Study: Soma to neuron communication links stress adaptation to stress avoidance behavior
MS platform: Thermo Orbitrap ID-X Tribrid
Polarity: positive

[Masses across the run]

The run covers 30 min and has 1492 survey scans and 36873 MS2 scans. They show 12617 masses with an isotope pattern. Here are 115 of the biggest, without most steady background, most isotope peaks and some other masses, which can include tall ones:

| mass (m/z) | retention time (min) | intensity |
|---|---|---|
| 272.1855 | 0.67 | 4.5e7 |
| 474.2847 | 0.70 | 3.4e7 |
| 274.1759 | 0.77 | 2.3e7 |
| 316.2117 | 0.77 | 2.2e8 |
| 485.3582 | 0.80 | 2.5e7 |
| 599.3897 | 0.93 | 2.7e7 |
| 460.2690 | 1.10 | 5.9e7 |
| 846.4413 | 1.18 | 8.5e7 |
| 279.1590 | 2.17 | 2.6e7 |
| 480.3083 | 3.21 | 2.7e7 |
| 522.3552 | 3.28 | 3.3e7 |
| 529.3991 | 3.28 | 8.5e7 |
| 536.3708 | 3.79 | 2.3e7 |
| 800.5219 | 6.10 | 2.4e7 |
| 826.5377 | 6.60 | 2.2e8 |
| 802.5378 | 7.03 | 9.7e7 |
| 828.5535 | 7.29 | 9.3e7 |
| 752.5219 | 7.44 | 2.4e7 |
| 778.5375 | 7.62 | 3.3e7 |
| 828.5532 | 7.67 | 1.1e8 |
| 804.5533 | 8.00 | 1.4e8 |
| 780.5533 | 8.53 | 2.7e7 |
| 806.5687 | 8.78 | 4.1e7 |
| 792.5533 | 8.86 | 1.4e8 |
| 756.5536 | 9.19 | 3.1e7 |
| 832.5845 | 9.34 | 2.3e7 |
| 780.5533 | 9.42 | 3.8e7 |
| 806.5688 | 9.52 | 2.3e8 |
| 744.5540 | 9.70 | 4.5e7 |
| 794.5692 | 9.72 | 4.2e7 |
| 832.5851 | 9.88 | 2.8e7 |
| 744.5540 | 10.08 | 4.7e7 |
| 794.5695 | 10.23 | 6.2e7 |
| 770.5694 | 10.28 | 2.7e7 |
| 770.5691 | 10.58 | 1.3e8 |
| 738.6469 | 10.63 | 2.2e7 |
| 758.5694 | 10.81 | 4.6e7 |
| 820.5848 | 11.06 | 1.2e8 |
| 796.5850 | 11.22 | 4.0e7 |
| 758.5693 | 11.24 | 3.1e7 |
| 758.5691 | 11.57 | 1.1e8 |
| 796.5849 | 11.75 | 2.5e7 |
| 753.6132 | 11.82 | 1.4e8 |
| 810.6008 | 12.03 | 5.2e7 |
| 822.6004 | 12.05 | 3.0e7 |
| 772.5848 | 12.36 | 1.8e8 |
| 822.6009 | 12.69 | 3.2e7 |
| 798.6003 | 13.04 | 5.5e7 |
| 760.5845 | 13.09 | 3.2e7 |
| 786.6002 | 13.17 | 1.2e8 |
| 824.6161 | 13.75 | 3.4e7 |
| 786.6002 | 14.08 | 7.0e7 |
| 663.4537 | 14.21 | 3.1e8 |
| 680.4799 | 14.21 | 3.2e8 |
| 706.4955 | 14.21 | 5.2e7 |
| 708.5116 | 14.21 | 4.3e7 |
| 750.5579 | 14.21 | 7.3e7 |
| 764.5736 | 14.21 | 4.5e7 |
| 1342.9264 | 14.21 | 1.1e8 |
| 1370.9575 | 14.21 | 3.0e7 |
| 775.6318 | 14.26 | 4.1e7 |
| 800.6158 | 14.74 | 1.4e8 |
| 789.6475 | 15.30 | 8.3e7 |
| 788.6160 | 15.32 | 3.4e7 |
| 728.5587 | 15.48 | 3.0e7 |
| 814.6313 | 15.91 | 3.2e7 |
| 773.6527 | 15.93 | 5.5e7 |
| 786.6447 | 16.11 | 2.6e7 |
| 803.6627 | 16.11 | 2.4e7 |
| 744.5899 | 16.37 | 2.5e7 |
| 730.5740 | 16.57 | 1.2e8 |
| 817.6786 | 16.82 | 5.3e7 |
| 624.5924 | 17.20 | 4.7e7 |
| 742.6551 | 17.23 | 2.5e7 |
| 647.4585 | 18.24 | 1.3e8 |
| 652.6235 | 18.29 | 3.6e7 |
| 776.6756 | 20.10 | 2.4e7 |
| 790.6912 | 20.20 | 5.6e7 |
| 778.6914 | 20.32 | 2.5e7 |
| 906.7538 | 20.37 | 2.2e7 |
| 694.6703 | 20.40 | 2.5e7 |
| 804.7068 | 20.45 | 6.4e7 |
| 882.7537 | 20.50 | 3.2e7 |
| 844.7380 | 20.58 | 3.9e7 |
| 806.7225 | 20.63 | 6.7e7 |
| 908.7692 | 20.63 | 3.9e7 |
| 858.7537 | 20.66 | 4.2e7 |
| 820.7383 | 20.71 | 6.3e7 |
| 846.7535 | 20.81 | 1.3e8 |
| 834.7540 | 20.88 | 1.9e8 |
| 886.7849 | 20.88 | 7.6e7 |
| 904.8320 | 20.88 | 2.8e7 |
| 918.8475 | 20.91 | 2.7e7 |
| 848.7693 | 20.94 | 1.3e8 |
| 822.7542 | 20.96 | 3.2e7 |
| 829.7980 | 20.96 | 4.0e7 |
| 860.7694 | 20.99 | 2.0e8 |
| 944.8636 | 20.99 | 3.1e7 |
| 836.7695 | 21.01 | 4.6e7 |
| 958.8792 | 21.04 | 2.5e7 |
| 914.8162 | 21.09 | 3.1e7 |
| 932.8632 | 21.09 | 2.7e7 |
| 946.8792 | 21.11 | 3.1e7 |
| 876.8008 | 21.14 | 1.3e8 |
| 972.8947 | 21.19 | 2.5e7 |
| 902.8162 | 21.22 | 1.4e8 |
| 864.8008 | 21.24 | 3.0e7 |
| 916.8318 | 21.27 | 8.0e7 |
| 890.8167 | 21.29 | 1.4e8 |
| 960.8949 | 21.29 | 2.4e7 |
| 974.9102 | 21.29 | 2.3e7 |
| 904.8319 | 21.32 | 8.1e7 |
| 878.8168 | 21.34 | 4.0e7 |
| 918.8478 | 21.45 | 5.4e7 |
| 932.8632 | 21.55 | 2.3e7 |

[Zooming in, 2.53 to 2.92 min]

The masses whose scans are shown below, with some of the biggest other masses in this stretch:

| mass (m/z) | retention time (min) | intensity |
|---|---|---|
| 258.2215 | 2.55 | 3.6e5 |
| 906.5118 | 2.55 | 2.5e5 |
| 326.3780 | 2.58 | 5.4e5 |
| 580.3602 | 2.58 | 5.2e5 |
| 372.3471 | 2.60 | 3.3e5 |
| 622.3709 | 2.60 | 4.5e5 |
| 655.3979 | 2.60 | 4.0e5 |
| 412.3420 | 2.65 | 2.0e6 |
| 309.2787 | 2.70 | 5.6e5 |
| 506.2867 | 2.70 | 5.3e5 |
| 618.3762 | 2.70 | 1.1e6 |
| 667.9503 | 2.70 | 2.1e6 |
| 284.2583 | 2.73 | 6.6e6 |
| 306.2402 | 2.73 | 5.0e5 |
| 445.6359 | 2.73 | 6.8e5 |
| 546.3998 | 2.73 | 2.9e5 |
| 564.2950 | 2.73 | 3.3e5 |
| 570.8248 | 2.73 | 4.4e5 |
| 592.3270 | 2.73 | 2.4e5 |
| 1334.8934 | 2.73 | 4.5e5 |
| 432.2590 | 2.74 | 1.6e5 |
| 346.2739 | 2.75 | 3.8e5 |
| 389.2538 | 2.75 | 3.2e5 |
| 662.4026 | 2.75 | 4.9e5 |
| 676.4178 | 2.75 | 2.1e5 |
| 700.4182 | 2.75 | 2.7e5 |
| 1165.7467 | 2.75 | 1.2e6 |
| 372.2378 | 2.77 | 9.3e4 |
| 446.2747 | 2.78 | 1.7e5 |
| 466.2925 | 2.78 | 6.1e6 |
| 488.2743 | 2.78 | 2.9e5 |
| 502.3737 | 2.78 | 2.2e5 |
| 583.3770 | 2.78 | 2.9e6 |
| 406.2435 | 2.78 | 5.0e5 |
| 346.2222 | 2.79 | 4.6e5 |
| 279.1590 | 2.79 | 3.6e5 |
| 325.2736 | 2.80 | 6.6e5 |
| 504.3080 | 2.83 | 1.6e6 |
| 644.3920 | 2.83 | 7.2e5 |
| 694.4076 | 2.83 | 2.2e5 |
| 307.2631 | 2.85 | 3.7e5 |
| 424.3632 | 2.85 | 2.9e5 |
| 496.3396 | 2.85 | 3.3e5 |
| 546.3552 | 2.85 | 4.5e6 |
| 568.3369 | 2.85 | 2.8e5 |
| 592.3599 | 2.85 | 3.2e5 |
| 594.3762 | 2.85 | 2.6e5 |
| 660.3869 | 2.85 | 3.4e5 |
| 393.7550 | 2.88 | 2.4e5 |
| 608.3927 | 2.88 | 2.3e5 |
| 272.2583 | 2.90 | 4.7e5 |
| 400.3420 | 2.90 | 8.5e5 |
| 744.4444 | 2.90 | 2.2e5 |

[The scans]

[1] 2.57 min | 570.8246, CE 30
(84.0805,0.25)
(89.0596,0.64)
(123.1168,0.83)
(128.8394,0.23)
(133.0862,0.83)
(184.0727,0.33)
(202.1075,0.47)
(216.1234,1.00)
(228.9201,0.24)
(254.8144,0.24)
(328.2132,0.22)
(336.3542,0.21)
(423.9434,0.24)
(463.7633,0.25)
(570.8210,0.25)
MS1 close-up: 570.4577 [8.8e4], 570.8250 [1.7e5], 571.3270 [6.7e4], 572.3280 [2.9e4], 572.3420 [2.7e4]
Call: Fragments with one fitting formula: 123.1168 C9H15+, 89.0596 C4H9O2+, 84.0805 C5H10N+. The spectrum may be mixed.

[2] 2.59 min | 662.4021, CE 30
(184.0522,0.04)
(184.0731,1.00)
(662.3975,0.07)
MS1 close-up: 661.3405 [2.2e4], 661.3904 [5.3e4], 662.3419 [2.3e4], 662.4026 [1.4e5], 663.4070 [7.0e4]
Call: Likely formula C33H60NO10P ([M+H]+, ion C33H61NO10P+). Likely class: Glycerophospholipids. This scan alone may not settle the call.
Peak formulas, by exact mass:
m/z 184.0731 C5H15NO4P+
m/z 662.3975 precursor

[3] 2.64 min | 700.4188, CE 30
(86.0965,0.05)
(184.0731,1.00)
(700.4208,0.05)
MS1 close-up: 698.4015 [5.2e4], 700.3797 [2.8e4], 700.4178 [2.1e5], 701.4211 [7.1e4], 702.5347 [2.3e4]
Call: Ion formula probably C36H63NO10P+. This ion alone may not settle the call.
Peak formulas, by exact mass:
m/z 86.0965 C5H12N+
m/z 184.0731 C5H15NO4P+
m/z 700.4208 precursor

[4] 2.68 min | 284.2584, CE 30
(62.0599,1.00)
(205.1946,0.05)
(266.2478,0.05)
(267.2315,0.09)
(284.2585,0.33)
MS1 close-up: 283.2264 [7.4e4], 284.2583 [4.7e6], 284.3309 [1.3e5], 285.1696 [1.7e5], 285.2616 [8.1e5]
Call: Lipid: NAE 15:1 (C17H33NO2, [M+H]+).
Peak formulas, by exact mass:
m/z 62.0599 C2H8NO+
m/z 205.1946 C15H25+
m/z 266.2478 C17H32NO+ loss of H2O
m/z 267.2315 C17H31O2+ loss of NH3
m/z 284.2585 precursor

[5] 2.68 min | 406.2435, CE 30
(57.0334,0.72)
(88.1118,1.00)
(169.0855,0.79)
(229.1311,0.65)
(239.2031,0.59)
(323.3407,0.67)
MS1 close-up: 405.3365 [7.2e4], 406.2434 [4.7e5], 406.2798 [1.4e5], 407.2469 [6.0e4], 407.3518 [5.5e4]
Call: Ion formula probably C19H36NO8+. This scan alone may not settle the call.
Peak formulas, by exact mass:
m/z 57.0334 C3H5O+
m/z 88.1118 C5H14N+
m/z 169.0855 C9H13O3+

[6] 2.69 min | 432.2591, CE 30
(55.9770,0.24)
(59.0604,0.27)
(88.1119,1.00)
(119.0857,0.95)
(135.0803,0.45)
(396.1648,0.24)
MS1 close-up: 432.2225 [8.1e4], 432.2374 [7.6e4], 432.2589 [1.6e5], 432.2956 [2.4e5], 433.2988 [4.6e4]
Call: Fragments with one fitting formula: 135.0803 C9H11O+, 119.0857 C9H11+, 88.1119 C5H14N+, 59.0604 C2H7N2+. The spectrum may be mixed.

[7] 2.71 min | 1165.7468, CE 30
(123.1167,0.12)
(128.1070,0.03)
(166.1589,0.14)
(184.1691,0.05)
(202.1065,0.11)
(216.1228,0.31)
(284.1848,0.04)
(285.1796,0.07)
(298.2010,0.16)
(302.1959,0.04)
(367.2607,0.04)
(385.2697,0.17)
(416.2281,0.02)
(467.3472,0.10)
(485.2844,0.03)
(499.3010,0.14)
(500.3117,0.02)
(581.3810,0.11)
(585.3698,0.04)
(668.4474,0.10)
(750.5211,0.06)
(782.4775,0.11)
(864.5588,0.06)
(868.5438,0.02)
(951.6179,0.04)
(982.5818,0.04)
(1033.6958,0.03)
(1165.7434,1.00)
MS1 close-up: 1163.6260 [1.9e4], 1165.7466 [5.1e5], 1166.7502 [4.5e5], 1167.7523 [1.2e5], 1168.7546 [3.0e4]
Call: Fragments with one fitting formula: 166.1589 C11H20N+, 128.1070 C7H14NO+, 123.1167 C9H15+.

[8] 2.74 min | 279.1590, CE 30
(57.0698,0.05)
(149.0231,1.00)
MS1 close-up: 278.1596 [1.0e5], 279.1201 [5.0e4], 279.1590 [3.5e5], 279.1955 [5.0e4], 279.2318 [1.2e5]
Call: Tentatively Dibutyl phthalate, CCCCOC(=O)c1ccccc1C(=O)OCCCC or a related isomer (C16H22O4, [M+H]+). Likely class: Benzene and substituted derivatives.
Peak formulas, by exact mass:
m/z 57.0698 C4H9+
m/z 149.0231 C8H5O3+

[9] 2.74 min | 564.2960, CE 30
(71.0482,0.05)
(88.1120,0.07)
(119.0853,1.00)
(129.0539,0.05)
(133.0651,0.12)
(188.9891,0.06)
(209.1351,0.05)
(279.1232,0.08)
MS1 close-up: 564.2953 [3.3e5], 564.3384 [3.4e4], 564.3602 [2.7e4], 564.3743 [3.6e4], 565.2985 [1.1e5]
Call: Ion formula probably C33H42NO7+.
Peak formulas, by exact mass:
m/z 71.0482 C4H7O+
m/z 119.0853 C9H11+
m/z 129.0539 C6H9O3+
m/z 133.0651 C9H9O+
m/z 279.1232 C15H19O5+

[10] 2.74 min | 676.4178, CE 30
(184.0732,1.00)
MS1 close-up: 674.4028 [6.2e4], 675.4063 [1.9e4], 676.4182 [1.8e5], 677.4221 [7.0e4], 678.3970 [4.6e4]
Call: Ion formula probably C34H63NO10P+. This scan alone may not settle the call.
Peak formulas, by exact mass:
m/z 184.0732 C5H15NO4P+

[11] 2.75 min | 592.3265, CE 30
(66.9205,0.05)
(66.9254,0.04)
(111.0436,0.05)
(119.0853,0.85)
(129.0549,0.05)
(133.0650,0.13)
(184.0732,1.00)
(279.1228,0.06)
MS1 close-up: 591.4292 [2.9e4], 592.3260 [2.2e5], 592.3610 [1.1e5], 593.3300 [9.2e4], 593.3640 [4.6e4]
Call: Fragments with one fitting formula: 119.0853 C9H11+, 111.0436 C6H7O2+.

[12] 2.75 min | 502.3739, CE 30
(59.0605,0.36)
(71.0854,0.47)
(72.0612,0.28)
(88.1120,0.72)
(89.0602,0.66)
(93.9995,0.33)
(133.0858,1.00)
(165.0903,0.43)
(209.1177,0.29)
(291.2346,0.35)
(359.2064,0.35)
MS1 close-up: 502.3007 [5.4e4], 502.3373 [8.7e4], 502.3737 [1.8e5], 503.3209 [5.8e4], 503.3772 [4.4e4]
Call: The ion is C27H52NO7+. Likely class: Benzene and substituted derivatives.
Peak formulas, by exact mass:
m/z 71.0854 C5H11+
m/z 165.0903 C10H13O2+
m/z 209.1177 C12H17O3+
m/z 359.2064 C18H31O7+

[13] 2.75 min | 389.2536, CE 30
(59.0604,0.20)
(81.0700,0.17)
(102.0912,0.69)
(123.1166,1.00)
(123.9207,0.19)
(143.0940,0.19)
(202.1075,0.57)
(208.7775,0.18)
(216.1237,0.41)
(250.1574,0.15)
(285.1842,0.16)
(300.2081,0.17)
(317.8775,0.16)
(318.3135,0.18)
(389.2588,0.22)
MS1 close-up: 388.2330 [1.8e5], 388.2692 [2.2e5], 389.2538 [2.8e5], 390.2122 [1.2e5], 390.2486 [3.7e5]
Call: Fragments with one fitting formula: 123.1166 C9H15+, 102.0912 C5H12NO+, 81.0700 C6H9+, 59.0604 C2H7N2+. The spectrum may be mixed.

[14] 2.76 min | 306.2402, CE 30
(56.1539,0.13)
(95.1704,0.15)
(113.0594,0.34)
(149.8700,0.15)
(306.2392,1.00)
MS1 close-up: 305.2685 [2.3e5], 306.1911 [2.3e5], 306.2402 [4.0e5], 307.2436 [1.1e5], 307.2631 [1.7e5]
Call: Appears at about the same time as scan 4, and the two masses fit one molecule, C17H33NO2, as [M+H]+ there and [M+Na]+ here. So this ion is probably C17H33NNaO2+.

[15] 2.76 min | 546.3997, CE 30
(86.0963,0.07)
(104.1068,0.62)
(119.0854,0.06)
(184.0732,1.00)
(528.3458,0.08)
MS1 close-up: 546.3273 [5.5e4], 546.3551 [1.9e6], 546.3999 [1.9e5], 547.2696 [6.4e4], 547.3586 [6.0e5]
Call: Fragments with one fitting formula: 119.0854 C9H11+, 104.1068 C5H14NO+, 86.0963 C5H12N+. The spectrum may be mixed.

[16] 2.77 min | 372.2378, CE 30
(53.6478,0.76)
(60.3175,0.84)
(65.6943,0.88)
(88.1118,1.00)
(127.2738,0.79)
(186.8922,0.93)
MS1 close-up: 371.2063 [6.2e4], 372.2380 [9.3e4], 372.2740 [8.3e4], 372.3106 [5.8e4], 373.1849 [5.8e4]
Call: Ion formula probably C19H34NO6+. This ion alone may not settle the call. Some main peaks are unassigned, so the spectrum may be mixed. The spectrum may be mixed.

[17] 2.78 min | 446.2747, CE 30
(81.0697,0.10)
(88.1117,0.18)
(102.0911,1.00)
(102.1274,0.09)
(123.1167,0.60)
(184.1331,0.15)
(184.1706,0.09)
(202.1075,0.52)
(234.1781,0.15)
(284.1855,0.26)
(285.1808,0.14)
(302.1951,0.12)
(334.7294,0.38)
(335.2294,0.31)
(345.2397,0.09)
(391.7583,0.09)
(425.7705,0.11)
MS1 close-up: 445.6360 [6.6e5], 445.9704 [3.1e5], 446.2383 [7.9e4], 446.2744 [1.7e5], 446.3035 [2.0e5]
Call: Formula candidates: C22H40NO8+, score 0.77. Under C22H40NO8+: fragment formulas: 302.1951 C15H28NO5+, 284.1855 C15H26NO4+, 202.1075 C9H16NO4+, 184.1331 C10H18NO2+, 123.1167 C9H15+, 81.0697 C6H9+. The spectrum may be mixed.

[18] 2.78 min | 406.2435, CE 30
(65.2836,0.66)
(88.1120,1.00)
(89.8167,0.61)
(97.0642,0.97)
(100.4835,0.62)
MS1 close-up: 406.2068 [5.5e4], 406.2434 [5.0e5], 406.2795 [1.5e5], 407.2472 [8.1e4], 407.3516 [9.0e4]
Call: Ion formula probably C19H36NO8+. This scan alone may not settle the call.
Peak formulas, by exact mass:
m/z 88.1120 C5H14N+
m/z 97.0642 C6H9O+

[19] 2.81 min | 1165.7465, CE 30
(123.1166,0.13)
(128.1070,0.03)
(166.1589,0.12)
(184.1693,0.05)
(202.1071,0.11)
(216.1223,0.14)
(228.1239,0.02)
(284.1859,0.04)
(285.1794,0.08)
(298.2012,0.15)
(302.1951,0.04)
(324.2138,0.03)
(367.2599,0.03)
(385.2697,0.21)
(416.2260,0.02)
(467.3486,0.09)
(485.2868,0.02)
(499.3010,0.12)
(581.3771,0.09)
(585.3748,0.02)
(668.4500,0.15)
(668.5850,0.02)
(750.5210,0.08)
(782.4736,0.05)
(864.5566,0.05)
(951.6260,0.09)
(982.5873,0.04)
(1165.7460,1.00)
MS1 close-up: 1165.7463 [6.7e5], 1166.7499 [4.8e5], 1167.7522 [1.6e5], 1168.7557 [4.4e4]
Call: Fragments with one fitting formula: 166.1589 C11H20N+, 128.1070 C7H14NO+, 123.1166 C9H15+.

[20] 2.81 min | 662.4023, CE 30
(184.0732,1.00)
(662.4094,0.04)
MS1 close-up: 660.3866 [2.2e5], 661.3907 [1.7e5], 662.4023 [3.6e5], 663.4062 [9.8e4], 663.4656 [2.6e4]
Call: Likely formula C33H60NO10P ([M+H]+, ion C33H61NO10P+). Likely class: Glycerophospholipids.
Peak formulas, by exact mass:
m/z 184.0732 C5H15NO4P+
m/z 662.4094 precursor

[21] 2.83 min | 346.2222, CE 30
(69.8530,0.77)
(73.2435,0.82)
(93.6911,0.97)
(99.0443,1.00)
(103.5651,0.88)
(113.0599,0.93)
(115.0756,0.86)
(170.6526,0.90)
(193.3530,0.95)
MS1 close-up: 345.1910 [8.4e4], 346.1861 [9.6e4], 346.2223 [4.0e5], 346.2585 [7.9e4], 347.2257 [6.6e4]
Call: The ion is C17H32NO6+. Some main peaks are unassigned, so the spectrum may be mixed.

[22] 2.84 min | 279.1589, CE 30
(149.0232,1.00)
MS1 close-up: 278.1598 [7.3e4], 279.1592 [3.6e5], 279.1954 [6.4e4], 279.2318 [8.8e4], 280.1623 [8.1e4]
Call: Tentatively Dibutyl phthalate, CCCCOC(=O)c1ccccc1C(=O)OCCCC or a related isomer (C16H22O4, [M+H]+). Likely class: Benzene and substituted derivatives.
Peak formulas, by exact mass:
m/z 149.0232 C8H5O3+
Candidates for C16H22O4 [M+H]+, with the chance of each:
Dibutyl phthalate, CCCCOC(=O)c1ccccc1C(=O)OCCCC 0.43
Diisobutyl phthalate, CC(C)COC(=O)c1ccccc1C(=O)OCC(C)C 0.10
Octyl hydrogen phthalate, CCCCCCCCOC(=O)c1ccccc1C(=O)O 0.08
none of these 0.39

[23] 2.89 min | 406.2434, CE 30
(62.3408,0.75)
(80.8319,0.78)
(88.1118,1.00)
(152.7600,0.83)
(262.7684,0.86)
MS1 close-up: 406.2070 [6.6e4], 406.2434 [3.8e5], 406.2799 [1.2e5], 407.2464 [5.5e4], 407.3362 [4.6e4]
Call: Ion formula probably C19H36NO8+. This scan alone may not settle the call. Some main peaks are unassigned, so the spectrum may be mixed.

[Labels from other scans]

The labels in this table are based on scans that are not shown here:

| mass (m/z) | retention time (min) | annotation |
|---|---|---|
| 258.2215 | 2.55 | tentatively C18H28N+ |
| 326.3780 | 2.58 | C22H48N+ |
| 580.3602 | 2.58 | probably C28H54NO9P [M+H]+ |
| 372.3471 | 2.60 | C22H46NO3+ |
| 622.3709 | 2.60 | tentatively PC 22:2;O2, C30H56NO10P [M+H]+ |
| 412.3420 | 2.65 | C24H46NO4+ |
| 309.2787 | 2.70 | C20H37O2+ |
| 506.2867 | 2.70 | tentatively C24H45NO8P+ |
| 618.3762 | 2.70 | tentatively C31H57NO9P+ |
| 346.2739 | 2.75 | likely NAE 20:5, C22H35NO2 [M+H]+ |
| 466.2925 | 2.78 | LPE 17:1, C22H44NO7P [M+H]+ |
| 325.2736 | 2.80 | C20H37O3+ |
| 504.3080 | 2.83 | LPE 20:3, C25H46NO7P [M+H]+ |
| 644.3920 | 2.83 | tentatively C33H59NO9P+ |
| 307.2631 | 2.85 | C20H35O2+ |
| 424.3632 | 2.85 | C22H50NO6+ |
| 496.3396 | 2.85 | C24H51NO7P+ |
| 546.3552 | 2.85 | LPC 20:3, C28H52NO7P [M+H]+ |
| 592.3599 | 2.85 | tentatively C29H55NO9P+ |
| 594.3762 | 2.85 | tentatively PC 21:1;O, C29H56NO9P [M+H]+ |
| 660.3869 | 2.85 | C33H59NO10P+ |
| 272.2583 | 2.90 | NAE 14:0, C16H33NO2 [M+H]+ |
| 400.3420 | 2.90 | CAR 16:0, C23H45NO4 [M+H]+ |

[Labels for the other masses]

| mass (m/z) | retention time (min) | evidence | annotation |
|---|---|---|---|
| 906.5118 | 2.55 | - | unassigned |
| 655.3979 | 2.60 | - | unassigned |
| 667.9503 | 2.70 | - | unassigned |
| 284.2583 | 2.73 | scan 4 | NAE 15:1, C17H33NO2 [M+H]+ |
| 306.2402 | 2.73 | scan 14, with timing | probably [M+Na]+ of the molecule that gives 284.2583 (NAE 15:1) |
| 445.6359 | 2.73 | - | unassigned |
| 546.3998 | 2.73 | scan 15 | unassigned |
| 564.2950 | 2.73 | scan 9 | tentatively C33H42NO7+ |
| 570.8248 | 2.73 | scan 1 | unassigned |
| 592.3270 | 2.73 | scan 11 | unassigned |
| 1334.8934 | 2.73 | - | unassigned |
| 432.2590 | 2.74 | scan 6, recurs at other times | unassigned (perhaps background, or a peak's tail) |
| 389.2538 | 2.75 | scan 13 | unassigned |
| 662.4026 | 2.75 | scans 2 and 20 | probably C33H60NO10P [M+H]+ |
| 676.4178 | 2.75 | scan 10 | tentatively C34H63NO10P+ |
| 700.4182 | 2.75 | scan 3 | tentatively C36H63NO10P+ |
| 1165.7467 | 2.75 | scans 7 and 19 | unassigned |
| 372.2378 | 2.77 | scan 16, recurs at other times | tentatively C19H34NO6+ (the spectrum may be mixed) (perhaps background, or a peak's tail) |
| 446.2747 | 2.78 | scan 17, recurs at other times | unassigned (perhaps background, or a peak's tail) |
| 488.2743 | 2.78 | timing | probably [M+Na]+ of the molecule that gives 466.2925 (LPE 17:1) |
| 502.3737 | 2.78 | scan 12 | C27H52NO7+ |
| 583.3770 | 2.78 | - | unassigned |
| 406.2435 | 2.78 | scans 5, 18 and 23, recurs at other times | tentatively C19H36NO8+ (perhaps background, or a peak's tail) |
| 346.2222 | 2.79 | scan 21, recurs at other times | probably C17H32NO6+ (the spectrum may be mixed) (perhaps background, or a peak's tail) |
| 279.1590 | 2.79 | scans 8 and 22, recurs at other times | tentatively Dibutyl phthalate or an isomer, C16H22O4 [M+H]+, usually a lab contaminant (perhaps background, or a peak's tail) |
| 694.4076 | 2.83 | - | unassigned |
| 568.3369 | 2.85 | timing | probably [M+Na]+ of the molecule that gives 546.3552 (LPC 20:3) |
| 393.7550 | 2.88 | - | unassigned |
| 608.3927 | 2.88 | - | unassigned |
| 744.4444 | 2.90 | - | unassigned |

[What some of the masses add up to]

- At 2.73 min, 2 masses probably come from one molecule, NAE 15:1 (C17H33NO2): 284.2583 [M+H]+ and 306.2402 [M+Na]+.
- At 2.78 min, 2 masses probably come from one molecule, LPE 17:1 (C22H44NO7P): 466.2925 [M+H]+ and 488.2743 [M+Na]+.
- At 2.85 min, 2 masses probably come from one molecule, LPC 20:3 (C28H52NO7P): 546.3552 [M+H]+ and 568.3369 [M+Na]+.